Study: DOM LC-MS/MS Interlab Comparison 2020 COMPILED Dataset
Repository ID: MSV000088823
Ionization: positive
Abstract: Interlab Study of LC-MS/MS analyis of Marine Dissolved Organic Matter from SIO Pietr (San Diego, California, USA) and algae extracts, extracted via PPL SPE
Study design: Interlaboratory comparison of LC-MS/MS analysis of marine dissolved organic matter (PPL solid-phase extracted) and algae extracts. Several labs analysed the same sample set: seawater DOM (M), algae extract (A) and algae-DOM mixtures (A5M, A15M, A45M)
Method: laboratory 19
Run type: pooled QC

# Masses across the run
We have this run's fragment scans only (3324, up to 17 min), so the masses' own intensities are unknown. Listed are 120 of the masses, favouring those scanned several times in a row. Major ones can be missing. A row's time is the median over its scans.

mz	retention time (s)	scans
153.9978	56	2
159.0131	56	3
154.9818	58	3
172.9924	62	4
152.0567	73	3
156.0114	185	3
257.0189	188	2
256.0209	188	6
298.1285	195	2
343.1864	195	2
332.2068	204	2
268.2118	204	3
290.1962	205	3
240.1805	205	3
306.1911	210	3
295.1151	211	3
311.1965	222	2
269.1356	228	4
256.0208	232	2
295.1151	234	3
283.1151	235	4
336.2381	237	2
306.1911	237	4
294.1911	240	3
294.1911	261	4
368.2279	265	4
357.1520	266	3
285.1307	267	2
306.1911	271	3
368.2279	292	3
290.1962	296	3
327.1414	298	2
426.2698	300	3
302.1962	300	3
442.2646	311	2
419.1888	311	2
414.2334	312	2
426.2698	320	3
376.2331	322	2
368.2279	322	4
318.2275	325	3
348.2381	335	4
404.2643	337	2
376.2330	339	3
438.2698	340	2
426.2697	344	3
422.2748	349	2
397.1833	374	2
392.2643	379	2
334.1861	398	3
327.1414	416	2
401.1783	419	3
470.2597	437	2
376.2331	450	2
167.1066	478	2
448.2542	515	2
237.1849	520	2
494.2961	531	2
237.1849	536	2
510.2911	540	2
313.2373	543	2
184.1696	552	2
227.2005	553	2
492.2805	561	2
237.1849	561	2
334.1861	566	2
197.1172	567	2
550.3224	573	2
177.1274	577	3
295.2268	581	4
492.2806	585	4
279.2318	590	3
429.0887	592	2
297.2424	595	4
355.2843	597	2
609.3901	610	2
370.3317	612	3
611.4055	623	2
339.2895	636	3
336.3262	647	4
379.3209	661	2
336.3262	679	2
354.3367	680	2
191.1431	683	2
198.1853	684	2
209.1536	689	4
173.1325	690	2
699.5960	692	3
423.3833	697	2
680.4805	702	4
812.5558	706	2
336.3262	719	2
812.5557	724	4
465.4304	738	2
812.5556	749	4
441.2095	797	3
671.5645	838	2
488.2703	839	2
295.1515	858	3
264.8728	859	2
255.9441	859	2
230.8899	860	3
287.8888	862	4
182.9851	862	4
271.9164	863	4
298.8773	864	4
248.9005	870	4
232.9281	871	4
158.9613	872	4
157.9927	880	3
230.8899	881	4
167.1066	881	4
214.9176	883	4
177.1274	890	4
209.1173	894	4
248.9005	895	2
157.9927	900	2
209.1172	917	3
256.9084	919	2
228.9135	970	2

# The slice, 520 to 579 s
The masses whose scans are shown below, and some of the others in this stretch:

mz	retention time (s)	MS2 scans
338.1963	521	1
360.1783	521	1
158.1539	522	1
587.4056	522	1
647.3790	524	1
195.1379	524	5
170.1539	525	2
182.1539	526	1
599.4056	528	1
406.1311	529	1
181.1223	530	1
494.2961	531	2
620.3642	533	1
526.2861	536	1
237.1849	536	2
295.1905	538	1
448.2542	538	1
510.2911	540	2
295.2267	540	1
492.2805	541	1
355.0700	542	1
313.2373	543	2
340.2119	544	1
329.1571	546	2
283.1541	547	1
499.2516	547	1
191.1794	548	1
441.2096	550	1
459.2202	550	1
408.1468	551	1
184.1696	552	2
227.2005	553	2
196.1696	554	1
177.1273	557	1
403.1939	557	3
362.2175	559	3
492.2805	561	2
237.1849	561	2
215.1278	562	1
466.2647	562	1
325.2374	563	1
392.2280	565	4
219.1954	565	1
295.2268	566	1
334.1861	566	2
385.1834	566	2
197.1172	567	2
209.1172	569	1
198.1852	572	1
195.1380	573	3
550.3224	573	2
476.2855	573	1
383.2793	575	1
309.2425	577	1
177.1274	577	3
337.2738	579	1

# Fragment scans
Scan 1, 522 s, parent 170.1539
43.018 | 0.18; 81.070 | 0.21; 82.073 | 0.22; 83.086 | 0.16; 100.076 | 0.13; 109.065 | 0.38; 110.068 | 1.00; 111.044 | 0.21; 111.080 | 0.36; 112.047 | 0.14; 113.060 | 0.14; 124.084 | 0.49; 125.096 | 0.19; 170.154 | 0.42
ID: Tentative composition C10H20NO+.

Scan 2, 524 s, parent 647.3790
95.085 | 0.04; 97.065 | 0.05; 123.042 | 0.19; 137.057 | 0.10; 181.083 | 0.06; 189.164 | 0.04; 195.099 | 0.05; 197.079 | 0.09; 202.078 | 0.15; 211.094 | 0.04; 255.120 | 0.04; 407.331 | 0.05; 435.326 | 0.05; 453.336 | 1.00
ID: C36H55O10+; most likely C36H54O10 as [M+H]+. No structure assigned.
Annotated peaks: m/z 95.085 C7H11+; m/z 97.065 C6H9O+; m/z 407.331 C29H43O+; m/z 435.326 C30H43O2+; m/z 453.336 C30H45O3+ (C6H10O7 lost)

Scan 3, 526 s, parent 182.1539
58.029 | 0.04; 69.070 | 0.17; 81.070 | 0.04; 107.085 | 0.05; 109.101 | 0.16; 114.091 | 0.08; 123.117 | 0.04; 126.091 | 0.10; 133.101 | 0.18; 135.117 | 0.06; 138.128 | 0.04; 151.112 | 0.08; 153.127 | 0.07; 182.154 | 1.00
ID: Composition C11H20NO+; not identified further.
Annotated peaks: m/z 58.029 C2H4NO+ (C9H16 lost); m/z 69.070 C5H9+ (C6H11NO lost); m/z 81.070 C6H9+ (C5H11NO lost); m/z 107.085 C8H11+ (C3H9NO lost); m/z 109.101 C8H13+ (C3H7NO lost); m/z 114.091 C6H12NO+ (C5H8 lost); m/z 126.091 C7H12NO+ (C4H8 lost); m/z 133.101 C10H13+; m/z 135.117 C10H15+ (CH5NO lost); m/z 138.128 C9H16N+ (C2H4O lost); m/z 151.112 C10H15O+ (CH5N lost); m/z 153.127 C10H17O+ (CH3N lost); m/z 182.154 C11H20NO+ precursor

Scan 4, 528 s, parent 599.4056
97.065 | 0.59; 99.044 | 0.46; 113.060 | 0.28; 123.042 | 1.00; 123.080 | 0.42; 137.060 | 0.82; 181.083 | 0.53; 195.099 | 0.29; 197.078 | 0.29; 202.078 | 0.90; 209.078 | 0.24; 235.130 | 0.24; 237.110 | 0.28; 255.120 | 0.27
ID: Small ions: 137.060 C8H9O2+, 113.060 C6H9O2+, 99.044 C5H7O2+, 97.065 C6H9O+.

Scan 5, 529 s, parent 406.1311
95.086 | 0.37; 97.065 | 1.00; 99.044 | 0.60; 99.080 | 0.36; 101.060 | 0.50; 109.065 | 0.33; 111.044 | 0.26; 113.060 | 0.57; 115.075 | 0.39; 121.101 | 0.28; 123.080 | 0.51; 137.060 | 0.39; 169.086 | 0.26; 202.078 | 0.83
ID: Formula candidates: C20H24NO6S+, score 0.21. Small ions: 169.086 C9H13O3+, 137.060 C8H9O2+, 115.075 C6H11O2+, 113.060 C6H9O2+, 111.044 C6H7O2+, 109.065 C7H9O+, 101.060 C5H9O2+, 99.080 C6H11O+, 99.044 C5H7O2+, 97.065 C6H9O+, 95.086 C7H11+.

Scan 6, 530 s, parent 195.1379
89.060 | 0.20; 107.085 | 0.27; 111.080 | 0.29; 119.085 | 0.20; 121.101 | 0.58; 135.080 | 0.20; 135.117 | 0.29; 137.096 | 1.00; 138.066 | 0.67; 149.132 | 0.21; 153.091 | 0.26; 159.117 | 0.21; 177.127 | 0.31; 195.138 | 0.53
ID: C12H19O2+; most likely C12H18O2 as [M+H]+. No structure assigned.
Annotated peaks: m/z 107.085 C8H11+ (C4H8O2 lost); m/z 111.080 C7H11O+ (C5H8O lost); m/z 119.085 C9H11+ (C3H8O2 lost); m/z 135.080 C9H11O+ (C3H8O lost); m/z 135.117 C10H15+ (C2H4O2 lost); m/z 149.132 C11H17+ (CH2O2 lost); m/z 153.091 C9H13O2+ (C3H6 lost); m/z 159.117 C12H15+ (2 H2O lost); m/z 177.127 C12H17O+ (H2O lost); m/z 195.138 C12H19O2+ precursor

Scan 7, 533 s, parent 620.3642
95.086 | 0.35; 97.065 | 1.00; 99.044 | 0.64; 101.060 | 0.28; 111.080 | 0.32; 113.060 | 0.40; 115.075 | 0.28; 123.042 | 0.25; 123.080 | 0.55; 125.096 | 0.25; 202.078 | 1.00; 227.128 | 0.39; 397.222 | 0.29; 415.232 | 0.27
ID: Tentative composition C30H54NO12+.
Annotated peaks: m/z 95.086 C7H11+; m/z 97.065 C6H9O+; m/z 99.044 C5H7O2+; m/z 101.060 C5H9O2+; m/z 111.080 C7H11O+; m/z 113.060 C6H9O2+; m/z 115.075 C6H11O2+; m/z 227.128 C12H19O4+; m/z 397.222 C21H33O7+; m/z 415.232 C21H35O8+

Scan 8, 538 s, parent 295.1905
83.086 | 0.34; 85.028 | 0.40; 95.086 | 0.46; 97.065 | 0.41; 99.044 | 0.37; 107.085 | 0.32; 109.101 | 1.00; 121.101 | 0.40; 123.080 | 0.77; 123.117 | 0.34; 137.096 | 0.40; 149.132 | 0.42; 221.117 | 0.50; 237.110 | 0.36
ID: Composition C17H27O4+; not identified further.
Annotated peaks: m/z 83.086 C6H11+; m/z 85.028 C4H5O2+; m/z 95.086 C7H11+; m/z 97.065 C6H9O+ (C11H18O3 lost); m/z 99.044 C5H7O2+ (C12H20O2 lost); m/z 107.085 C8H11+ (C9H16O4 lost); m/z 109.101 C8H13+ (C9H14O4 lost); m/z 149.132 C11H17+ (C6H10O4 lost); m/z 221.117 C13H17O3+ (C4H10O lost)

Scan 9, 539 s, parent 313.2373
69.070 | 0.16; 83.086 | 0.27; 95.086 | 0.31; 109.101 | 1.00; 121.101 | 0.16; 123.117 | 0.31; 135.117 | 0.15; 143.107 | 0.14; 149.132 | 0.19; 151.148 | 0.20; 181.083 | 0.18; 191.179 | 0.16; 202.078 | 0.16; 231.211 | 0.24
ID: Composition C18H33O4+; not identified further.
Annotated peaks: m/z 69.070 C5H9+; m/z 83.086 C6H11+; m/z 95.086 C7H11+; m/z 109.101 C8H13+; m/z 135.117 C10H15+ (C8H18O4 lost); m/z 143.107 C8H15O2+ (C10H18O2 lost); m/z 149.132 C11H17+ (C7H16O4 lost); m/z 151.148 C11H19+ (C7H14O4 lost); m/z 191.179 C14H23+ (C4H10O4 lost); m/z 231.211 C17H27+

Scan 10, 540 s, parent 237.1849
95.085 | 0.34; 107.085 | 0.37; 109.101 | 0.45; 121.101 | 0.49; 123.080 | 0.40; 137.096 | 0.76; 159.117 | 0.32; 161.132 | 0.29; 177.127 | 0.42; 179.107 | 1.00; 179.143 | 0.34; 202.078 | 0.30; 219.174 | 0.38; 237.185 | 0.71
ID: Composition C15H25O2+; not identified further.
Annotated peaks: m/z 95.085 C7H11+ (C8H14O2 lost); m/z 107.085 C8H11+ (C7H14O2 lost); m/z 109.101 C8H13+ (C7H12O2 lost); m/z 159.117 C12H15+; m/z 161.132 C12H17+ (C3H8O2 lost); m/z 177.127 C12H17O+ (C3H8O lost); m/z 179.107 C11H15O2+ (C4H10 lost); m/z 179.143 C12H19O+ (C3H6O lost); m/z 219.174 C15H23O+ (H2O lost); m/z 237.185 C15H25O2+ precursor

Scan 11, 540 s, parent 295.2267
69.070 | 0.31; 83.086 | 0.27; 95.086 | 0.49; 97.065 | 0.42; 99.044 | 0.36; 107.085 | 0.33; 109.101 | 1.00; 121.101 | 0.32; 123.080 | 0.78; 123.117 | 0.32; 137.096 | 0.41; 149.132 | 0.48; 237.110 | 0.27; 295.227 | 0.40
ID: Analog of FA 18:4; mass difference +18.0106, +H2O. That gives C18H31O3+. The formula is firmer than the structure.
Annotated peaks: m/z 69.070 C5H9+; m/z 83.086 C6H11+; m/z 95.086 C7H11+; m/z 97.065 C6H9O+ (C12H22O2 lost); m/z 99.044 C5H7O2+ (C13H24O lost); m/z 107.085 C8H11+ (C10H20O3 lost); m/z 109.101 C8H13+ (C10H18O3 lost); m/z 149.132 C11H17+ (C7H14O3 lost); m/z 295.227 C18H31O3+ precursor

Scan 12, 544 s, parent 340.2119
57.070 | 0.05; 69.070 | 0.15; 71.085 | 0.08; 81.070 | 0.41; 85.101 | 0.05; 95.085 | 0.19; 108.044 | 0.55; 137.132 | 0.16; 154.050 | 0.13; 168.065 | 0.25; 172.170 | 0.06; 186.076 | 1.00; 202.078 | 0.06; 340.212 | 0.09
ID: C18H30NO5+; most likely C18H29NO5 as [M+H]+. No structure assigned.
Annotated peaks: m/z 57.070 C4H9+; m/z 69.070 C5H9+; m/z 71.085 C5H11+; m/z 81.070 C6H9+; m/z 85.101 C6H13+; m/z 95.085 C7H11+; m/z 108.044 C6H6NO+; m/z 137.132 C10H17+; m/z 154.050 C7H8NO3+ (C11H22O2 lost); m/z 168.065 C8H10NO3+ (C10H20O2 lost); m/z 172.170 C10H22NO+ (C8H8O4 lost); m/z 186.076 C8H12NO4+ (C10H18O lost); m/z 340.212 C18H30NO5+ precursor

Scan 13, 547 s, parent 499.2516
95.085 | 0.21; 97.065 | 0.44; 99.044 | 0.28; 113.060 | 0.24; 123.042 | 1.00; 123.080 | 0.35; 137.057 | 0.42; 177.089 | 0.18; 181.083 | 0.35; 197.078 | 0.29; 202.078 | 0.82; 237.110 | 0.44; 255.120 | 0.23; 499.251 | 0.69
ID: C23H40NaO10+; most likely C23H40O10 as [M+Na]+. No structure assigned.
Annotated peaks: m/z 95.085 C7H11+; m/z 97.065 C6H9O+; m/z 99.044 C5H7O2+; m/z 113.060 C6H9O2+; m/z 137.057 C6H10NaO2+; m/z 177.089 C9H14NaO2+; m/z 181.083 C8H14NaO3+; m/z 197.078 C8H14NaO4+; m/z 237.110 C11H18NaO4+; m/z 255.120 C11H20NaO5+; m/z 499.251 C23H40NaO10+ precursor

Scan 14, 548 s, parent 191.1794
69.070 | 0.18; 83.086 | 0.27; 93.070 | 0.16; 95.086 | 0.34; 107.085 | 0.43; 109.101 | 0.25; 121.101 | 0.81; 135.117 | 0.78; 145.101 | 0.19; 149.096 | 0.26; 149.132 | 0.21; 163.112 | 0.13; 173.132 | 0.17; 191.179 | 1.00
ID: Composition C14H23+; not identified further.
Annotated peaks: m/z 69.070 C5H9+ (C9H14 lost); m/z 83.086 C6H11+ (C8H12 lost); m/z 93.070 C7H9+ (C7H14 lost); m/z 95.086 C7H11+ (C7H12 lost); m/z 107.085 C8H11+ (C6H12 lost); m/z 109.101 C8H13+ (C6H10 lost); m/z 135.117 C10H15+ (C4H8 lost); m/z 149.132 C11H17+ (C3H6 lost); m/z 191.179 C14H23+ precursor

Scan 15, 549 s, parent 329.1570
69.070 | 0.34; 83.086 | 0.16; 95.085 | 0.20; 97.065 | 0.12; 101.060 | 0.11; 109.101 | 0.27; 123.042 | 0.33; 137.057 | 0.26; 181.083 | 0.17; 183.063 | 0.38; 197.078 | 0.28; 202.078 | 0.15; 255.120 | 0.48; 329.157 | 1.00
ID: C14H26NaO7+; most likely C14H26O7 as [M+Na]+. No structure assigned.
Annotated peaks: m/z 69.070 C5H9+; m/z 83.086 C6H11+; m/z 95.085 C7H11+; m/z 97.065 C6H9O+; m/z 101.060 C5H9O2+; m/z 109.101 C8H13+; m/z 137.057 C6H10NaO2+ (C8H16O5 lost); m/z 181.083 C8H14NaO3+ (C6H12O4 lost); m/z 183.063 C7H12NaO4+ (C7H14O3 lost); m/z 197.078 C8H14NaO4+ (C6H12O3 lost); m/z 255.120 C11H20NaO5+ (C3H6O2 lost); m/z 329.157 C14H26NaO7+ precursor

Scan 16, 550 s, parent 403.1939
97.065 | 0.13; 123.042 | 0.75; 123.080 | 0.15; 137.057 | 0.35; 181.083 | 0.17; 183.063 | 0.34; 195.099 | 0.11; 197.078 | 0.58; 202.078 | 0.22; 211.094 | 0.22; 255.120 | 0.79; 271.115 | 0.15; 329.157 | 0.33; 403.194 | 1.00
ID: Tentative composition C17H32NaO9+.
Annotated peaks: m/z 97.065 C6H9O+; m/z 137.057 C6H10NaO2+; m/z 181.083 C8H14NaO3+; m/z 183.063 C7H12NaO4+; m/z 195.099 C9H16NaO3+; m/z 197.078 C8H14NaO4+; m/z 211.094 C9H16NaO4+ (C8H16O5 lost); m/z 255.120 C11H20NaO5+ (C6H12O4 lost); m/z 271.115 C11H20NaO6+ (C6H12O3 lost); m/z 329.157 C14H26NaO7+ (C3H6O2 lost); m/z 403.194 C17H32NaO9+ precursor

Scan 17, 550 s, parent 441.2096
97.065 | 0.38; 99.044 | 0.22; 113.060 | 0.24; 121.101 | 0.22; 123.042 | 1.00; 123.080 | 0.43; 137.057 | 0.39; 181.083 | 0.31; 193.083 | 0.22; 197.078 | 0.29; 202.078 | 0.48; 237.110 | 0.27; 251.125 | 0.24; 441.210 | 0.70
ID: C20H34NaO9+; most likely C20H34O9 as [M+Na]+. No structure assigned.
Annotated peaks: m/z 97.065 C6H9O+; m/z 99.044 C5H7O2+; m/z 113.060 C6H9O2+; m/z 137.057 C6H10NaO2+; m/z 181.083 C8H14NaO3+; m/z 193.083 C9H14NaO3+; m/z 197.078 C8H14NaO4+; m/z 237.110 C11H18NaO4+; m/z 251.125 C12H20NaO4+ (C8H14O5 lost); m/z 441.210 C20H34NaO9+ precursor

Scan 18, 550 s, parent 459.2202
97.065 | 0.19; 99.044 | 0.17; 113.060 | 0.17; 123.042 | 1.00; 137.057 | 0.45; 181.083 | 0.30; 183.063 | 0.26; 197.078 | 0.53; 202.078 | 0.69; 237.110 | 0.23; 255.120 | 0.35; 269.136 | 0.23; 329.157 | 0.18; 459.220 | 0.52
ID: C20H36NaO10+; most likely C20H36O10 as [M+Na]+. No structure assigned.
Annotated peaks: m/z 97.065 C6H9O+; m/z 99.044 C5H7O2+; m/z 113.060 C6H9O2+; m/z 137.057 C6H10NaO2+; m/z 181.083 C8H14NaO3+; m/z 183.063 C7H12NaO4+; m/z 197.078 C8H14NaO4+; m/z 237.110 C11H18NaO4+; m/z 255.120 C11H20NaO5+; m/z 269.136 C12H22NaO5+ (C8H14O5 lost); m/z 329.157 C14H26NaO7+ (C6H10O3 lost); m/z 459.220 C20H36NaO10+ precursor

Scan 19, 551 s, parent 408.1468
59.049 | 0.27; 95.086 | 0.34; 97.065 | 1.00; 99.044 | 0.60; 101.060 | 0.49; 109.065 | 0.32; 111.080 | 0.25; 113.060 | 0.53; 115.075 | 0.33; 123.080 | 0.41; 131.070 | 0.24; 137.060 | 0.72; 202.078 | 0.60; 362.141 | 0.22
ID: Formula candidates: C20H26NO6S+, score 0.45. Mass differences fit CH2O2 to 362.141. Small ions: 137.060 C8H9O2+, 131.070 C6H11O3+, 115.075 C6H11O2+, 113.060 C6H9O2+, 111.080 C7H11O+, 109.065 C7H9O+, 101.060 C5H9O2+, 99.044 C5H7O2+, 97.065 C6H9O+, 95.086 C7H11+, 59.049 C3H7O+.

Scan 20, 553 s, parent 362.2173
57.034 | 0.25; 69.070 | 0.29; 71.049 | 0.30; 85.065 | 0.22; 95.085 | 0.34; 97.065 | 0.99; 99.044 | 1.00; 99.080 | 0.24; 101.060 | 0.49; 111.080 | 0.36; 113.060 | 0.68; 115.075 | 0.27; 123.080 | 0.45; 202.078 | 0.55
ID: C17H32NO7+; most likely C17H28O7 as [M+NH4]+. No structure assigned.
Annotated peaks: m/z 57.034 C3H5O+; m/z 69.070 C5H9+; m/z 71.049 C4H7O+; m/z 85.065 C5H9O+; m/z 95.085 C7H11+; m/z 97.065 C6H9O+; m/z 99.044 C5H7O2+; m/z 99.080 C6H11O+; m/z 101.060 C5H9O2+; m/z 111.080 C7H11O+; m/z 113.060 C6H9O2+; m/z 115.075 C6H11O2+

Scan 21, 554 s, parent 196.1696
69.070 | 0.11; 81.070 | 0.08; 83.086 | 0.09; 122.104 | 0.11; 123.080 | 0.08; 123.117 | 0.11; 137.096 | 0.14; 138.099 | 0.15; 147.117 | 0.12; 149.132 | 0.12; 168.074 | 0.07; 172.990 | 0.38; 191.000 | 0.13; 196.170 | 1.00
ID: Tentative composition C12H22NO+.
Possible structures for C12H21NO [M+H]+ (probability): 0.21 3-Amino-5,7-dimethyl-1-adamantanol, CC12CC3(C)CC(N)(C1)CC(O)(C2)C3; 0.07 5,5,8a-trimethyl-1,2,3,6,7,8-hexahydroisoquinolin-6-ol, CC12CCC(O)C(C)(C)C1=CCNC2; 0.72 none of these
Annotated peaks: m/z 69.070 C5H9+ (C7H13NO lost); m/z 81.070 C6H9+ (C6H13NO lost); m/z 83.086 C6H11+ (C6H11NO lost); m/z 147.117 C11H15+; m/z 149.132 C11H17+ (CH5NO lost); m/z 196.170 C12H22NO+ precursor

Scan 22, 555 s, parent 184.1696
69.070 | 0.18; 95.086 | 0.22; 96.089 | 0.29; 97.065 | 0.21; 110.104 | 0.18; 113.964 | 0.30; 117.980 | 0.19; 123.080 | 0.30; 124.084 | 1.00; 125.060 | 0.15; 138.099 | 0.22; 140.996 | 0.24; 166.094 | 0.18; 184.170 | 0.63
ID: Tentative composition C11H22NO+. Some main peaks are unassigned, so the spectrum may be mixed.

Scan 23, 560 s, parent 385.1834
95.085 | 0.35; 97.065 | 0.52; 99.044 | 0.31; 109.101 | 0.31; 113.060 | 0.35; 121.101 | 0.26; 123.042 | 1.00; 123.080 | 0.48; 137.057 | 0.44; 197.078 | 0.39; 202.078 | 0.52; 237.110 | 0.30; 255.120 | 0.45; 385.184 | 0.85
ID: Tentative composition C17H30NaO8+. This ion alone may not settle the call.
Annotated peaks: m/z 95.085 C7H11+; m/z 97.065 C6H9O+; m/z 99.044 C5H7O2+; m/z 109.101 C8H13+; m/z 113.060 C6H9O2+; m/z 137.057 C6H10NaO2+; m/z 197.078 C8H14NaO4+ (C9H16O4 lost); m/z 237.110 C11H18NaO4+ (C6H12O4 lost); m/z 255.120 C11H20NaO5+ (C6H10O3 lost); m/z 385.184 C17H30NaO8+ precursor

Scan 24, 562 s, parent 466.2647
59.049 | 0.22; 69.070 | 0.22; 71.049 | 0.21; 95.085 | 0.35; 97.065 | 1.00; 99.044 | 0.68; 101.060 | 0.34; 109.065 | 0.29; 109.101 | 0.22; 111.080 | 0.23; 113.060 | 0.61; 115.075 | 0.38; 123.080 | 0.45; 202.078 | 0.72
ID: C21H40NO10+; most likely C21H36O10 as [M+NH4]+. No structure assigned.
Annotated peaks: m/z 59.049 C3H7O+; m/z 69.070 C5H9+; m/z 71.049 C4H7O+; m/z 95.085 C7H11+; m/z 97.065 C6H9O+; m/z 99.044 C5H7O2+; m/z 101.060 C5H9O2+; m/z 109.065 C7H9O+; m/z 109.101 C8H13+; m/z 111.080 C7H11O+; m/z 113.060 C6H9O2+; m/z 115.075 C6H11O2+

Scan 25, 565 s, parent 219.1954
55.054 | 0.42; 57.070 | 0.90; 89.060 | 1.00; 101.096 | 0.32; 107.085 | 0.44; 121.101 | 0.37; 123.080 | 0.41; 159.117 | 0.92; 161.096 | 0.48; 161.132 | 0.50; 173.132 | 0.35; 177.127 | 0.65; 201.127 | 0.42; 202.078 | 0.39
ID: Composition C12H27O3+; not identified further. This scan alone may not settle the call.

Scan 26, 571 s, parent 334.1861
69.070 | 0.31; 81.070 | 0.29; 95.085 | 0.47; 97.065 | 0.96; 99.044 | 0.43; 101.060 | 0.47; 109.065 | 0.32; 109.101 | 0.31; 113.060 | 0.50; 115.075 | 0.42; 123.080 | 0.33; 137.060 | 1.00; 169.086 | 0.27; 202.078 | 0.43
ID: C15H28NO7+; most likely C15H24O7 as [M+NH4]+. No structure assigned.
Annotated peaks: m/z 69.070 C5H9+; m/z 81.070 C6H9+; m/z 95.085 C7H11+; m/z 97.065 C6H9O+; m/z 99.044 C5H7O2+; m/z 101.060 C5H9O2+; m/z 109.065 C7H9O+; m/z 109.101 C8H13+; m/z 113.060 C6H9O2+; m/z 115.075 C6H11O2+; m/z 137.060 C8H9O2+; m/z 169.086 C9H13O3+ (C6H15NO4 lost)

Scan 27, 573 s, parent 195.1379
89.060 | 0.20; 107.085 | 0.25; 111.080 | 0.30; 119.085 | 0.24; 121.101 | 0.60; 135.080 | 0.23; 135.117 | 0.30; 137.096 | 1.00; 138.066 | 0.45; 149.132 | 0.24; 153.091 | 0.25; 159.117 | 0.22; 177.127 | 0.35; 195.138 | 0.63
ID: C12H19O2+; most likely C12H18O2 as [M+H]+. No structure assigned.
Annotated peaks: m/z 107.085 C8H11+ (C4H8O2 lost); m/z 111.080 C7H11O+ (C5H8O lost); m/z 119.085 C9H11+ (C3H8O2 lost); m/z 135.080 C9H11O+ (C3H8O lost); m/z 135.117 C10H15+ (C2H4O2 lost); m/z 149.132 C11H17+ (CH2O2 lost); m/z 153.091 C9H13O2+ (C3H6 lost); m/z 159.117 C12H15+ (2 H2O lost); m/z 177.127 C12H17O+ (H2O lost); m/z 195.138 C12H19O2+ precursor

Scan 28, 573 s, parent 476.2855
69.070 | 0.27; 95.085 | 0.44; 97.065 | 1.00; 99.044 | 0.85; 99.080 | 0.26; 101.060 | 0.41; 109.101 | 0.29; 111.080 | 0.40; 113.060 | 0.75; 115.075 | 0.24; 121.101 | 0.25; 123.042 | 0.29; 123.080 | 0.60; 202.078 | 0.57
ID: Tentative composition C23H42NO9+.
Annotated peaks: m/z 69.070 C5H9+; m/z 95.085 C7H11+; m/z 97.065 C6H9O+; m/z 99.044 C5H7O2+; m/z 99.080 C6H11O+; m/z 101.060 C5H9O2+; m/z 109.101 C8H13+; m/z 111.080 C7H11O+; m/z 113.060 C6H9O2+; m/z 115.075 C6H11O2+

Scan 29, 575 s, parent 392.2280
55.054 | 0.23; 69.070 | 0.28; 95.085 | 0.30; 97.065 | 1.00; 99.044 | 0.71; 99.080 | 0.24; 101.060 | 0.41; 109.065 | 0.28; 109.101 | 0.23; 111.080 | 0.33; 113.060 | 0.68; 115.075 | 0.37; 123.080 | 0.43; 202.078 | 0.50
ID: C18H34NO8+; most likely C18H30O8 as [M+NH4]+. No structure assigned.
Annotated peaks: m/z 55.054 C4H7+; m/z 69.070 C5H9+; m/z 95.085 C7H11+; m/z 97.065 C6H9O+; m/z 99.044 C5H7O2+; m/z 99.080 C6H11O+; m/z 101.060 C5H9O2+; m/z 109.065 C7H9O+; m/z 109.101 C8H13+; m/z 111.080 C7H11O+; m/z 113.060 C6H9O2+; m/z 115.075 C6H11O2+

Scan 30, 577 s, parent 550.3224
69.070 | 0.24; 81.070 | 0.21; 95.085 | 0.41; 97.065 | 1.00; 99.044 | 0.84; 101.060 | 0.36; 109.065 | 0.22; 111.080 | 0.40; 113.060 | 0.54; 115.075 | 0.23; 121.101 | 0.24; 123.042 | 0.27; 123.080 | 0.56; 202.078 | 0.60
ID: Small ions: 115.075 C6H11O2+, 113.060 C6H9O2+, 111.080 C7H11O+, 109.065 C7H9O+, 101.060 C5H9O2+, 99.044 C5H7O2+, 97.065 C6H9O+, 95.085 C7H11+, 81.070 C6H9+, 69.070 C5H9+.

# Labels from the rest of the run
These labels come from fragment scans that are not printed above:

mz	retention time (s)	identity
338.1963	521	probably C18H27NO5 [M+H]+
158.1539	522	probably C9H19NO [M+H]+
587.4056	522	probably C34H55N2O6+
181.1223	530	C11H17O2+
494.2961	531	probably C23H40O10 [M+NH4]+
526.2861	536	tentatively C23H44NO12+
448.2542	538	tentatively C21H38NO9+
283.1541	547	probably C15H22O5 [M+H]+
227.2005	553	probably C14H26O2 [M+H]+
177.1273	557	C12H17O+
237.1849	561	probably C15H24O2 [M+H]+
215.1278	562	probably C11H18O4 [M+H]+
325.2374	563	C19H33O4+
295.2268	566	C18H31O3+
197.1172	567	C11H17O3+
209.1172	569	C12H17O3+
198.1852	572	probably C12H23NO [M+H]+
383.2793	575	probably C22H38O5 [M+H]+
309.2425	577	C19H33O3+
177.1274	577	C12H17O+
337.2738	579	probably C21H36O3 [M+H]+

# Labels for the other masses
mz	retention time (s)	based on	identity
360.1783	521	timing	probably [M+Na]+ of the molecule that gives 338.1963 (C18H27NO5)
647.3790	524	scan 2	probably C36H54O10 [M+H]+
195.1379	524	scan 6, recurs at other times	probably C12H18O2 [M+H]+ (perhaps background, or a peak's tail)
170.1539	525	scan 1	tentatively C10H20NO+
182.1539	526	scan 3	C11H20NO+
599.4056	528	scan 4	unassigned
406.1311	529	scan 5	unassigned
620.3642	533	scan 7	tentatively C30H54NO12+
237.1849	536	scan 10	C15H25O2+
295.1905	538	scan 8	C17H27O4+
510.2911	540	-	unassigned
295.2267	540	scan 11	C18H31O3+
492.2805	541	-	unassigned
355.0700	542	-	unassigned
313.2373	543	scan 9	C18H33O4+
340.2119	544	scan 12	probably C18H29NO5 [M+H]+
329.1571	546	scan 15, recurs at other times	probably C14H26O7 [M+Na]+ (perhaps background, or a peak's tail)
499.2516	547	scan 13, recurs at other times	probably C23H40O10 [M+Na]+ (perhaps background, or a peak's tail)
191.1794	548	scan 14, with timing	probably [M+H-2H2O]+ of the molecule that gives 227.2005 (C14H26O2)
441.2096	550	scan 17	probably C20H34O9 [M+Na]+
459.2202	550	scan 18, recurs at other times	probably C20H36O10 [M+Na]+ (perhaps background, or a peak's tail)
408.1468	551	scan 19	unassigned
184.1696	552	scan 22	tentatively C11H22NO+ (the spectrum may be mixed)
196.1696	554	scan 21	tentatively C12H22NO+
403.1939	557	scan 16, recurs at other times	tentatively C17H32NaO9+ (perhaps background, or a peak's tail)
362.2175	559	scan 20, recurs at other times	probably C17H28O7 [M+NH4]+ (perhaps background, or a peak's tail)
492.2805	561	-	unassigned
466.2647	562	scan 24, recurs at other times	probably C21H36O10 [M+NH4]+ (perhaps background, or a peak's tail)
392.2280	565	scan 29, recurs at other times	probably C18H30O8 [M+NH4]+ (perhaps background, or a peak's tail)
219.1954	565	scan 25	probably C12H27O3+
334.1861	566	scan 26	probably C15H24O7 [M+NH4]+
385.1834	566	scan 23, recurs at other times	tentatively C17H30NaO8+ (perhaps background, or a peak's tail)
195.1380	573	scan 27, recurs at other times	probably C12H18O2 [M+H]+ (perhaps background, or a peak's tail)
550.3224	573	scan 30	unassigned
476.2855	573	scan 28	tentatively C23H42NO9+

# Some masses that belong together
- At 521 s, 2 masses probably come from one molecule, C18H27NO5: 338.1963 [M+H]+ and 360.1783 [M+Na]+.
- At 553 s, 2 masses probably come from one molecule, C14H26O2: 227.2005 [M+H]+ and 191.1794 [M+H-2H2O]+.